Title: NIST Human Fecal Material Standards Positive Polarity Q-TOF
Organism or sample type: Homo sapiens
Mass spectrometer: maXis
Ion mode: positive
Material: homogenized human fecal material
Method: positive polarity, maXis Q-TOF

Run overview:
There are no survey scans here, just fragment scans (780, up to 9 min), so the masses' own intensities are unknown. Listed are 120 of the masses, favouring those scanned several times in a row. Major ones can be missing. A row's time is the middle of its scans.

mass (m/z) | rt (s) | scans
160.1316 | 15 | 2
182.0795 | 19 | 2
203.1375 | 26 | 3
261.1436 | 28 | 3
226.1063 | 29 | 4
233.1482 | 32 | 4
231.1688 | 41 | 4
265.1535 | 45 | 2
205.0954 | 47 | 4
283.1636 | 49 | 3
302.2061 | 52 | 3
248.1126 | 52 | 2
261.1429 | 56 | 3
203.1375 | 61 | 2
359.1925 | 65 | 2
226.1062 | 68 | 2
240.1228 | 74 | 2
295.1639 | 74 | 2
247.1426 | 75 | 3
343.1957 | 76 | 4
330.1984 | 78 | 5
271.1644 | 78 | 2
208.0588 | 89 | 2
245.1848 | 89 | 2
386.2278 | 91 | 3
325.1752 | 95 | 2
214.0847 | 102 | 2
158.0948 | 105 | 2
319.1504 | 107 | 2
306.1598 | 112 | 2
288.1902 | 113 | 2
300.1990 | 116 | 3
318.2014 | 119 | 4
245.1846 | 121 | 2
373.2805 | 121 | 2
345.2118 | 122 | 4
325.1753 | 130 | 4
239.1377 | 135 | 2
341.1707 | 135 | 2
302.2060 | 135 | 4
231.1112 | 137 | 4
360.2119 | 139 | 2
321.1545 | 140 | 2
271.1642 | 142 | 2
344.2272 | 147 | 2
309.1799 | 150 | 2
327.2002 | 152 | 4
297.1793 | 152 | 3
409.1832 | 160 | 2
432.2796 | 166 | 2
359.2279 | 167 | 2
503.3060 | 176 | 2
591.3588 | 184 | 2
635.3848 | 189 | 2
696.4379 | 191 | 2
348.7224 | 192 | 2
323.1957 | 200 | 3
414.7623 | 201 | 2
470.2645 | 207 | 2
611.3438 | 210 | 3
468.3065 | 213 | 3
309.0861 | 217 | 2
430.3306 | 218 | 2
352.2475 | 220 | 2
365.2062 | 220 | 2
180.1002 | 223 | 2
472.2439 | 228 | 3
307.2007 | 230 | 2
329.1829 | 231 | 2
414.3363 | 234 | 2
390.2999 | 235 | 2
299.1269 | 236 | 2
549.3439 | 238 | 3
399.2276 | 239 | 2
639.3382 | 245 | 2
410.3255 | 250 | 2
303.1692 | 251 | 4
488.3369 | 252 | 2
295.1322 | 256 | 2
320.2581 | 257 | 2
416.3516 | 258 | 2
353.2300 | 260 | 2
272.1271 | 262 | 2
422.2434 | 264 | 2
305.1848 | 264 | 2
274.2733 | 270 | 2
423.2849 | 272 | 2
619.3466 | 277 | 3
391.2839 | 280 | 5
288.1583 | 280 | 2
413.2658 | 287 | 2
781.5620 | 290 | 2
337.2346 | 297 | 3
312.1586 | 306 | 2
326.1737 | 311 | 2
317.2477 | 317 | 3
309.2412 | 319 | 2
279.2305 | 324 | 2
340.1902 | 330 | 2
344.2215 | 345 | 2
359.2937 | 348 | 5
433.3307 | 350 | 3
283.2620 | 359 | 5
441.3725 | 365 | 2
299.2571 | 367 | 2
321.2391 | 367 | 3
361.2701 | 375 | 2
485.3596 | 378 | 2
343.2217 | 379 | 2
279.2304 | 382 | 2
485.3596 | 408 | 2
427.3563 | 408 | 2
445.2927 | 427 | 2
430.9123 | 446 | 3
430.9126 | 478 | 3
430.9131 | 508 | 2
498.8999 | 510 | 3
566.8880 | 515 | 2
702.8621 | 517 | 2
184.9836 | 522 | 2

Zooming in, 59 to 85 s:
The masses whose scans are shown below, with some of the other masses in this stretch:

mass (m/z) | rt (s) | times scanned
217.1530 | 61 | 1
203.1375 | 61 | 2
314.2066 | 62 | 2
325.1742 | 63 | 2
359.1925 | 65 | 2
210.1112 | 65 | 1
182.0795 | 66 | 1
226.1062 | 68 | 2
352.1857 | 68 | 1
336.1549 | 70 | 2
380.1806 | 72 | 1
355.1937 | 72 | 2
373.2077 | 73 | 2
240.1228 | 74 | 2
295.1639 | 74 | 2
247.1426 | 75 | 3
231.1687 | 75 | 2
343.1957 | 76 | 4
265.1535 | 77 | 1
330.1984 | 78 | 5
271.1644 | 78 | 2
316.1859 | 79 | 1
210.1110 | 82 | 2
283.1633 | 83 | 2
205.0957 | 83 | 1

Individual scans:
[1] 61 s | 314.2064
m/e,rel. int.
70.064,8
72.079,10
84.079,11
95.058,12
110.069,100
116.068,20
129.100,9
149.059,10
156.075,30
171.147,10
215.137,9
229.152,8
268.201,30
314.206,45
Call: The ion is C15H28N3O4+. Confidence 0.99. Likely class: Carboxylic acids and derivatives.
Annotated peaks: 70.064 C4H8N+ | 72.079 C4H10N+ | 84.079 C5H10N+ | 95.058 C5H7N2+ | 110.069 C5H8N3+ | 116.068 C5H10NO2+ | 129.100 C6H13N2O+ | 149.059 C9H9O2+ | 156.075 C6H10N3O2+ | 171.147 C9H19N2O+ | 215.137 C10H19N2O3+ | 229.152 C11H21N2O3+ | 268.201 C14H26N3O2+ | 314.206 C15H28N3O4+ (precursor)

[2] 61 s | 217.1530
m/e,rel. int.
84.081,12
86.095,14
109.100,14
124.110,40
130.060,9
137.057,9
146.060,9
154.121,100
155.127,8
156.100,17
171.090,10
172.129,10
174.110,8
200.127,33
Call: Tentative composition C10H21N2O3+. Confidence 0.66. Likely class: Carboxylic acids and derivatives.
Annotated peaks: 86.095 C5H12N+ | 109.100 C8H13+ | 124.110 C8H14N+ | 154.121 C9H16NO+ | 156.100 C8H14NO2+ | 174.110 C8H16NO3+ | 200.127 C10H18NO3+

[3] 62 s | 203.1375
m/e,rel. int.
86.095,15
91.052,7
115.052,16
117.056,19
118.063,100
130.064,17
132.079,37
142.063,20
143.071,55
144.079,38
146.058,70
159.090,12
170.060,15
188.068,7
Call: Tentatively Ala-Leu, CC(C)CC(NC(=O)C(C)N)C(=O)O or a related isomer (C9H18N2O3, [M+H]+).

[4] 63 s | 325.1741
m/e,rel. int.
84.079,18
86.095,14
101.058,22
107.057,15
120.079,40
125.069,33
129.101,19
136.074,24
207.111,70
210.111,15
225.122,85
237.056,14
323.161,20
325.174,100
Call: Tentative composition C16H25N2O5+. The call may need more than this one scan. Confidence 0.75.
Annotated peaks: 84.079 C5H10N+ | 86.095 C5H12N+ | 101.058 C5H9O2+ | 120.079 C8H10N+ | 125.069 C6H9N2O+ | 129.101 C6H13N2O+ | 136.074 C8H10NO+ | 207.111 C11H15N2O2+ | 210.111 C11H16NO3+ | 225.122 C11H17N2O3+ | 325.174 C16H25N2O5+ (precursor)

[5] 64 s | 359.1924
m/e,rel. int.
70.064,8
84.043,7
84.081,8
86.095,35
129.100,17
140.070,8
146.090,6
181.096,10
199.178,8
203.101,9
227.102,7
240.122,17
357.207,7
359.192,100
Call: By mass alone: 140.070 C7H10NO2+, 86.095 C5H12N+, 84.081 C5H10N+, 70.064 C4H8N+.

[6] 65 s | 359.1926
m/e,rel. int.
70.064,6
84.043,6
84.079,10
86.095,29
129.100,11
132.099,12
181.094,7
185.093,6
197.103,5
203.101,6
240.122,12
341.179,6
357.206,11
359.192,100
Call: Candidate ion formulas, none certain: C20H27N2O4+, score 0.21; C15H27N4O6+, score 0.12. Mass differences fit H2O to 341.179. By mass alone: 86.095 C5H12N+, 84.079 C5H10N+, 84.043 C4H6NO+, 70.064 C4H8N+.

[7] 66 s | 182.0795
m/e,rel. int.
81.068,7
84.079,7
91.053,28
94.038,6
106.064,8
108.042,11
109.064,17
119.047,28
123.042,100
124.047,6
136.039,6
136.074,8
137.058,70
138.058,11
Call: The ion is C9H12NO3+. Confidence 0.90.
Annotated peaks: 81.068 C6H9+ | 84.079 C5H10N+ | 91.053 C7H7+ | 106.064 C7H8N+ | 109.064 C7H9O+ | 119.047 C8H7O+ | 123.042 C7H7O2+ | 136.074 C8H10NO+ | 137.058 C8H9O2+

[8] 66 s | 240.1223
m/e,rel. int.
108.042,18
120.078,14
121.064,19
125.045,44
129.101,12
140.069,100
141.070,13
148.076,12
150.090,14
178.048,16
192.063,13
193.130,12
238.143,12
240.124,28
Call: Tentative composition C12H18NO4+. Confidence 0.78.
Annotated peaks: 121.064 C8H9O+ | 140.069 C7H10NO2+ | 150.090 C9H12NO+ | 178.048 C9H8NO3+ | 192.063 C10H10NO3+

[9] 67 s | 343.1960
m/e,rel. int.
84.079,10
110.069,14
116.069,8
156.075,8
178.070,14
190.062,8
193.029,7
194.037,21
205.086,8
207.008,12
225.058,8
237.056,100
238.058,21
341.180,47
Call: By mass alone: 116.069 C5H10NO2+, 84.079 C5H10N+.

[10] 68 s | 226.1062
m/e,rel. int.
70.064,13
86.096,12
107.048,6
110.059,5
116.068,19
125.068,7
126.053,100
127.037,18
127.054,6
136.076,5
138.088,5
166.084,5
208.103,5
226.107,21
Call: Likely formula C11H15NO4 ([M+H]+, ion C11H16NO4+). Confidence 0.80.
Annotated peaks: 70.064 C4H8N+ | 86.096 C5H12N+ | 107.048 C7H7O+ | 110.059 C6H8NO+ | 116.068 C5H10NO2+ | 126.053 C6H8NO2+ | 127.037 C6H7O3+ | 166.084 C9H12NO2+ | 226.107 C11H16NO4+ (precursor)

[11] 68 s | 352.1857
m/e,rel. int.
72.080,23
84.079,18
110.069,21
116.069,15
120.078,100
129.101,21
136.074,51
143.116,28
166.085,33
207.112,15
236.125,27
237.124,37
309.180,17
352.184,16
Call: Likely formula C17H25N3O5 ([M+H]+, ion C17H26N3O5+). Confidence 0.89.
Annotated peaks: 72.080 C4H10N+ | 84.079 C5H10N+ | 110.069 C5H8N3+ | 116.069 C5H10NO2+ | 120.078 C8H10N+ | 129.101 C6H13N2O+ | 136.074 C8H10NO+ | 143.116 C7H15N2O+ | 166.085 C9H12NO2+ | 236.125 C13H18NO3+ | 309.180 C16H25N2O4+ | 352.184 C17H26N3O5+ (precursor)

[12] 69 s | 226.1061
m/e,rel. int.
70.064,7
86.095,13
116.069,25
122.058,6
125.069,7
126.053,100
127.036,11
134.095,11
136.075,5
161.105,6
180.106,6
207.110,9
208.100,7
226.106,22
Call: Likely formula C11H15NO4 ([M+H]+, ion C11H16NO4+). Confidence 0.80.
Annotated peaks: 70.064 C4H8N+ | 86.095 C5H12N+ | 116.069 C5H10NO2+ | 122.058 C7H8NO+ | 126.053 C6H8NO2+ | 134.095 C9H12N+ | 136.075 C8H10NO+ | 226.106 C11H16NO4+ (precursor)

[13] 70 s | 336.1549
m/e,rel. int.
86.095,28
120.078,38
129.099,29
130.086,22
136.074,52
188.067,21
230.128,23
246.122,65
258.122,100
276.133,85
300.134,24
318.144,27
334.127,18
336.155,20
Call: Likely formula C16H21N3O5 ([M+H]+, ion C16H22N3O5+). Confidence 0.81.
Annotated peaks: 86.095 C5H12N+ | 130.086 C6H12NO2+ | 136.074 C8H10NO+ | 188.067 C11H10NO2+ | 246.122 C13H16N3O2+ | 258.122 C14H16N3O2+ | 336.155 C16H22N3O5+ (precursor)

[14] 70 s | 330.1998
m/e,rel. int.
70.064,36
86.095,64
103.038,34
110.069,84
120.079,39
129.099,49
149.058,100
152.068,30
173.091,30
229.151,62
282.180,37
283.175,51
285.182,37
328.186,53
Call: Tentative composition C15H28N3O5+. This scan alone may not settle the call. Confidence 0.71.
Annotated peaks: 70.064 C4H8N+ | 86.095 C5H12N+ | 103.038 C4H7O3+ | 110.069 C5H8N3+ | 120.079 C8H10N+ | 149.058 C9H9O2+ | 152.068 C8H10NO2+ | 173.091 C7H13N2O3+ | 229.151 C11H21N2O3+ | 282.180 C14H24N3O3+

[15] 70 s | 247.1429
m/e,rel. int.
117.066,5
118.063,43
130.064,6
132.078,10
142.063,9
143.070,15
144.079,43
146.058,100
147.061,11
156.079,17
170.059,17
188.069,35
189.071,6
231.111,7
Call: The ion is C14H19N2O2+. Confidence 1.00. Likely class: Carboxylic acids and derivatives.
Annotated peaks: 118.063 C8H8N+ | 130.064 C9H8N+ | 142.063 C10H8N+ | 144.079 C10H10N+ | 146.058 C9H8NO+ | 156.079 C11H10N+ | 170.059 C11H8NO+ | 188.069 C11H10NO2+ | 231.111 C13H15N2O2+

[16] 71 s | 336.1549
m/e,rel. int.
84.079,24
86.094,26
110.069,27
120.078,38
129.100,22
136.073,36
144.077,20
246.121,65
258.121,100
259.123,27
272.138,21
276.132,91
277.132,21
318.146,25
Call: Likely formula C16H21N3O5 ([M+H]+, ion C16H22N3O5+). Confidence 0.82.
Annotated peaks: 84.079 C5H10N+ | 110.069 C5H8N3+ | 120.078 C8H10N+ | 129.100 C6H13N2O+ | 136.073 C8H10NO+ | 246.121 C13H16N3O2+ | 258.121 C14H16N3O2+ | 272.138 C15H18N3O2+ | 276.132 C14H18N3O3+

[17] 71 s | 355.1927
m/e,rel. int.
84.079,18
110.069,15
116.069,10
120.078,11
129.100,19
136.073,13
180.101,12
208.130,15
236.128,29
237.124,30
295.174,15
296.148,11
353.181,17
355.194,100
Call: By mass alone: 116.069 C5H10NO2+, 84.079 C5H10N+.

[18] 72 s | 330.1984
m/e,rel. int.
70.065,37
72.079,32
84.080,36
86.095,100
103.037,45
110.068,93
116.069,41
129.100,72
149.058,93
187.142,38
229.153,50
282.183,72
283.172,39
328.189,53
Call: Tentative composition C15H28N3O5+. This scan alone may not settle the call. Confidence 0.61.
Annotated peaks: 70.065 C4H8N+ | 72.079 C4H10N+ | 84.080 C5H10N+ | 86.095 C5H12N+ | 116.069 C5H10NO2+ | 129.100 C6H13N2O+ | 149.058 C9H9O2+ | 187.142 C9H19N2O2+ | 229.153 C11H21N2O3+

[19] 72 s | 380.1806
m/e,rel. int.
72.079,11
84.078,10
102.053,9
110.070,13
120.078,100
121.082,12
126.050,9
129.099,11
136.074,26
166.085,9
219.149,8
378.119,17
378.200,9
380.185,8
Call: Likely formula C18H25N3O6 ([M+H]+, ion C18H26N3O6+). Confidence 0.79.
Annotated peaks: 72.079 C4H10N+ | 102.053 C4H8NO2+ | 110.070 C5H8N3+ | 120.078 C8H10N+ | 136.074 C8H10NO+ | 166.085 C9H12NO2+
Chance of each structure for C18H25N3O6 [M+H]+: Val-Phe-Asp, CC(C)C(N)C(=O)NC(Cc1ccccc1)C(=O)NC(CC(=O)O)C(=O)O, p=0.20 | not listed, p=0.80

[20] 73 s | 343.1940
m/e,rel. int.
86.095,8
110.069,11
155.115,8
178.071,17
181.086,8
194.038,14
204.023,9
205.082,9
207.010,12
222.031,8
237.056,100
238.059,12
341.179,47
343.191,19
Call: By mass alone: 86.095 C5H12N+.

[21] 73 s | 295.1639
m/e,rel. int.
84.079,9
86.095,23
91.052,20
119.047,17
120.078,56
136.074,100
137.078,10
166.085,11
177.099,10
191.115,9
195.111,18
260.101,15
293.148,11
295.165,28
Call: Likely formula C15H22N2O4 ([M+H]+, ion C15H23N2O4+). Confidence 0.98. Likely class: Carboxylic acids and derivatives.
Annotated peaks: 84.079 C5H10N+ | 86.095 C5H12N+ | 91.052 C7H7+ | 119.047 C8H7O+ | 120.078 C8H10N+ | 136.074 C8H10NO+ | 166.085 C9H12NO2+ | 177.099 C10H13N2O+ | 191.115 C11H15N2O+ | 195.111 C10H15N2O2+ | 295.165 C15H23N2O4+ (precursor)
Chance of each structure for C15H22N2O4 [M+H]+: H-Tyr-Ile-OH, CCC(C)C(NC(=O)C(N)Cc1ccc(O)cc1)C(=O)O, p=0.07 | H-Tyr-Leu-OH, CC(C)CC(NC(=O)C(N)Cc1ccc(O)cc1)C(=O)O, p=0.05 | not listed, p=0.88

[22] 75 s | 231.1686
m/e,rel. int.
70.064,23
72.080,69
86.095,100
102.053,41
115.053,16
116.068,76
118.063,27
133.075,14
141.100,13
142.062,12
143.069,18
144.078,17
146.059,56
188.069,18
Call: Likely formula C11H22N2O3 ([M+H]+, ion C11H23N2O3+). Confidence 0.78. Likely class: Carboxylic acids and derivatives.
Annotated peaks: 70.064 C4H8N+ | 72.080 C4H10N+ | 86.095 C5H12N+ | 102.053 C4H8NO2+ | 115.053 C9H7+ | 116.068 C5H10NO2+ | 118.063 C8H8N+ | 133.075 C8H9N2+ | 141.100 C7H13N2O+ | 143.069 C7H11O3+

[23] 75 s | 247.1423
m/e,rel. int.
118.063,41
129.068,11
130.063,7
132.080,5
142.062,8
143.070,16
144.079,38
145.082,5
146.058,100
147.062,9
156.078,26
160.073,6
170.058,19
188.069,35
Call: The ion is C14H19N2O2+. Confidence 1.00. Likely class: Carboxylic acids and derivatives.
Annotated peaks: 118.063 C8H8N+ | 129.068 C10H9+ | 130.063 C9H8N+ | 132.080 C9H10N+ | 142.062 C10H8N+ | 144.079 C10H10N+ | 146.058 C9H8NO+ | 156.078 C11H10N+ | 160.073 C10H10NO+ | 170.058 C11H8NO+ | 188.069 C11H10NO2+

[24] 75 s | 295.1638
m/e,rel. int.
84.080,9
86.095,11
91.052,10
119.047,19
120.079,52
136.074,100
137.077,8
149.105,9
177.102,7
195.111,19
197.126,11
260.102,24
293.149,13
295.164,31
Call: Tentative: H-Tyr-Ile-OH (C15H22N2O4, [M+H]+), CCC(C)C(NC(=O)C(N)Cc1ccc(O)cc1)C(=O)O, or a close isomer. Ambiguous: H-Tyr-Leu-OH (CC(C)CC(NC(=O)C(N)Cc1ccc(O)cc1)C(=O)O) fits too. (Organic acids and derivatives / Carboxylic acids and derivatives).
Annotated peaks: 84.080 C5H10N+ | 86.095 C5H12N+ | 91.052 C7H7+ | 119.047 C8H7O+ | 120.079 C8H10N+ | 136.074 C8H10NO+ | 195.111 C10H15N2O2+ | 197.126 C10H17N2O2+ | 295.164 C15H23N2O4+ (precursor)

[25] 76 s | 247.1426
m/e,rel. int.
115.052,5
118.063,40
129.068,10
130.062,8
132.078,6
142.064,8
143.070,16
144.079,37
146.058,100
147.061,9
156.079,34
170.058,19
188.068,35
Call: The ion is C14H19N2O2+. Confidence 1.00. Likely class: Carboxylic acids and derivatives.
Annotated peaks: 115.052 C9H7+ | 118.063 C8H8N+ | 129.068 C10H9+ | 132.078 C9H10N+ | 142.064 C10H8N+ | 144.079 C10H10N+ | 146.058 C9H8NO+ | 156.079 C11H10N+ | 170.058 C11H8NO+ | 188.068 C11H10NO2+

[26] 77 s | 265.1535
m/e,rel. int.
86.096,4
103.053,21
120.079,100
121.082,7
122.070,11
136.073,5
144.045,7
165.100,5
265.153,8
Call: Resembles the [M+H]+ spectrum of Phe-C4:0 (CCCC(=O)NC(Cc1ccccc1)C(=O)O, m/z 236.1281); the precursor differs by +CH3N. Ion C14H21N2O3+, neutral C14H20N2O3. The formula is firmer than the structure.
Annotated peaks: 103.053 C8H7+ | 120.079 C8H10N+ | 136.073 C8H10NO+ | 165.100 C9H13N2O+ | 265.153 C14H21N2O3+ (precursor)

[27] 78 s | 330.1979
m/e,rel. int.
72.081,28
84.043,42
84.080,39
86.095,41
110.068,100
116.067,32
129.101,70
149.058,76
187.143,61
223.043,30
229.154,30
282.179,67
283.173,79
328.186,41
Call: By mass alone: 86.095 C5H12N+, 84.080 C5H10N+, 72.081 C4H10N+.

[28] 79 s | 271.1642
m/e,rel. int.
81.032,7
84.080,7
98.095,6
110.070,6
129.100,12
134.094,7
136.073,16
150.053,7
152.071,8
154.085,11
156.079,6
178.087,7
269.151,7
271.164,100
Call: Candidate ion formulas, none certain: C13H23N2O4+, score 0.83. The first would be C13H22N2O4 as [M+H]+. Assuming C13H23N2O4+: fragments: 156.079 C11H10N+, 154.085 C8H12NO2+, 136.073 C8H10NO+, 134.094 C9H12N+, 129.100 C6H13N2O+, 98.095 C6H12N+, 84.080 C5H10N+, 81.032 C5H5O+.

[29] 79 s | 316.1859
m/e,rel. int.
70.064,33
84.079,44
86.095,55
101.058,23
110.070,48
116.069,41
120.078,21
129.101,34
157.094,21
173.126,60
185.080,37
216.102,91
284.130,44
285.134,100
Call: Likely formula C14H25N3O5 ([M+H]+, ion C14H26N3O5+). Confidence 0.76.
Annotated peaks: 70.064 C4H8N+ | 84.079 C5H10N+ | 86.095 C5H12N+ | 101.058 C5H9O2+ | 110.070 C5H8N3+ | 116.069 C5H10NO2+ | 120.078 C8H10N+ | 129.101 C6H13N2O+ | 157.094 C7H13N2O2+ | 173.126 C8H17N2O2+ | 185.080 C9H13O4+
Chance of each structure for C14H25N3O5 [M+H]+: Thr-Val-Pro, CC(C)C(NC(=O)C(N)C(C)O)C(=O)N1CCCC1C(=O)O, p=0.08 | Ser-Ile-Pro, CCC(C)C(NC(=O)C(N)CO)C(=O)N1CCCC1C(=O)O, p=0.04 | Leu-Ser-Pro, CC(C)CC(N)C(=O)NC(CO)C(=O)N1CCCC1C(=O)O, p=0.03 | not listed, p=0.85

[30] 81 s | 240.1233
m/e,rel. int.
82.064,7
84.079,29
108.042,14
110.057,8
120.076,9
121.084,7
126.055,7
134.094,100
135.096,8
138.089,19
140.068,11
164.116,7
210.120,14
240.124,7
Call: Tentative composition C12H18NO4+. Confidence 0.54.
Annotated peaks: 82.064 C5H8N+ | 84.079 C5H10N+ | 108.042 C6H6NO+ | 121.084 C5H13O3+ | 134.094 C9H12N+ | 138.089 C8H12NO+ | 140.068 C7H10NO2+

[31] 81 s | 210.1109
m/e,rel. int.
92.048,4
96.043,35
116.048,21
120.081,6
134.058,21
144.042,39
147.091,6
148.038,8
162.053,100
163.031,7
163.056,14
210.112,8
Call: The ion is C11H16NO3+. Confidence 0.99.
Annotated peaks: 92.048 C6H6N+ | 96.043 C5H6NO+ | 116.048 C8H6N+ | 120.081 C8H10N+ | 134.058 C8H8NO+ | 144.042 C9H6NO+ | 148.038 C8H6NO2+ | 162.053 C9H8NO2+ | 210.112 C11H16NO3+ (precursor)

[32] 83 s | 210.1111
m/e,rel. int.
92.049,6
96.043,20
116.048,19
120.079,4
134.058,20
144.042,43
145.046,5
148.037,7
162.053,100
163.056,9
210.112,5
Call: The ion is C11H16NO3+. Confidence 0.99.
Annotated peaks: 92.049 C6H6N+ | 96.043 C5H6NO+ | 116.048 C8H6N+ | 120.079 C8H10N+ | 134.058 C8H8NO+ | 144.042 C9H6NO+ | 148.037 C8H6NO2+ | 162.053 C9H8NO2+ | 210.112 C11H16NO3+ (precursor)

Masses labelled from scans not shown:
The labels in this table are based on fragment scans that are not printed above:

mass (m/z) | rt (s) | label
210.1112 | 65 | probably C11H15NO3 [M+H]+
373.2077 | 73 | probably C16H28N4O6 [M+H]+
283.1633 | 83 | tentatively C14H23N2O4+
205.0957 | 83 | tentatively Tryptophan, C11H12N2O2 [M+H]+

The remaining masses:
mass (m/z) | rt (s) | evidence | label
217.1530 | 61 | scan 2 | tentatively C10H21N2O3+
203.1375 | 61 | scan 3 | tentatively Ala-Leu or an isomer, C9H18N2O3 [M+H]+
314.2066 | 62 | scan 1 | C15H28N3O4+
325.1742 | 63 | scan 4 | tentatively C16H25N2O5+
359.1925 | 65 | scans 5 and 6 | unlabelled
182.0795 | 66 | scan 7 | C9H12NO3+
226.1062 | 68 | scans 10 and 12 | probably C11H15NO4 [M+H]+
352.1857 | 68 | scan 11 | probably C17H25N3O5 [M+H]+
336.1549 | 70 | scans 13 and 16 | probably C16H21N3O5 [M+H]+
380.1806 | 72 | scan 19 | probably C18H25N3O6 [M+H]+
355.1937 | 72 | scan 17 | unlabelled
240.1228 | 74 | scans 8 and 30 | tentatively C12H18NO4+
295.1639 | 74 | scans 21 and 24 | tentatively H-Tyr-Ile-OH or an isomer, C15H22N2O4 [M+H]+
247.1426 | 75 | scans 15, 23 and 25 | C14H19N2O2+
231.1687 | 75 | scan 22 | probably C11H22N2O3 [M+H]+
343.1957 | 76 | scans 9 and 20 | unlabelled
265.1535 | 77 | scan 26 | probably C14H20N2O3 [M+H]+
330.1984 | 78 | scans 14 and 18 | tentatively C15H28N3O5+
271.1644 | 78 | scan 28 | unlabelled
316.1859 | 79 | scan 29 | probably C14H25N3O5 [M+H]+
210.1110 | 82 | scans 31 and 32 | C11H16NO3+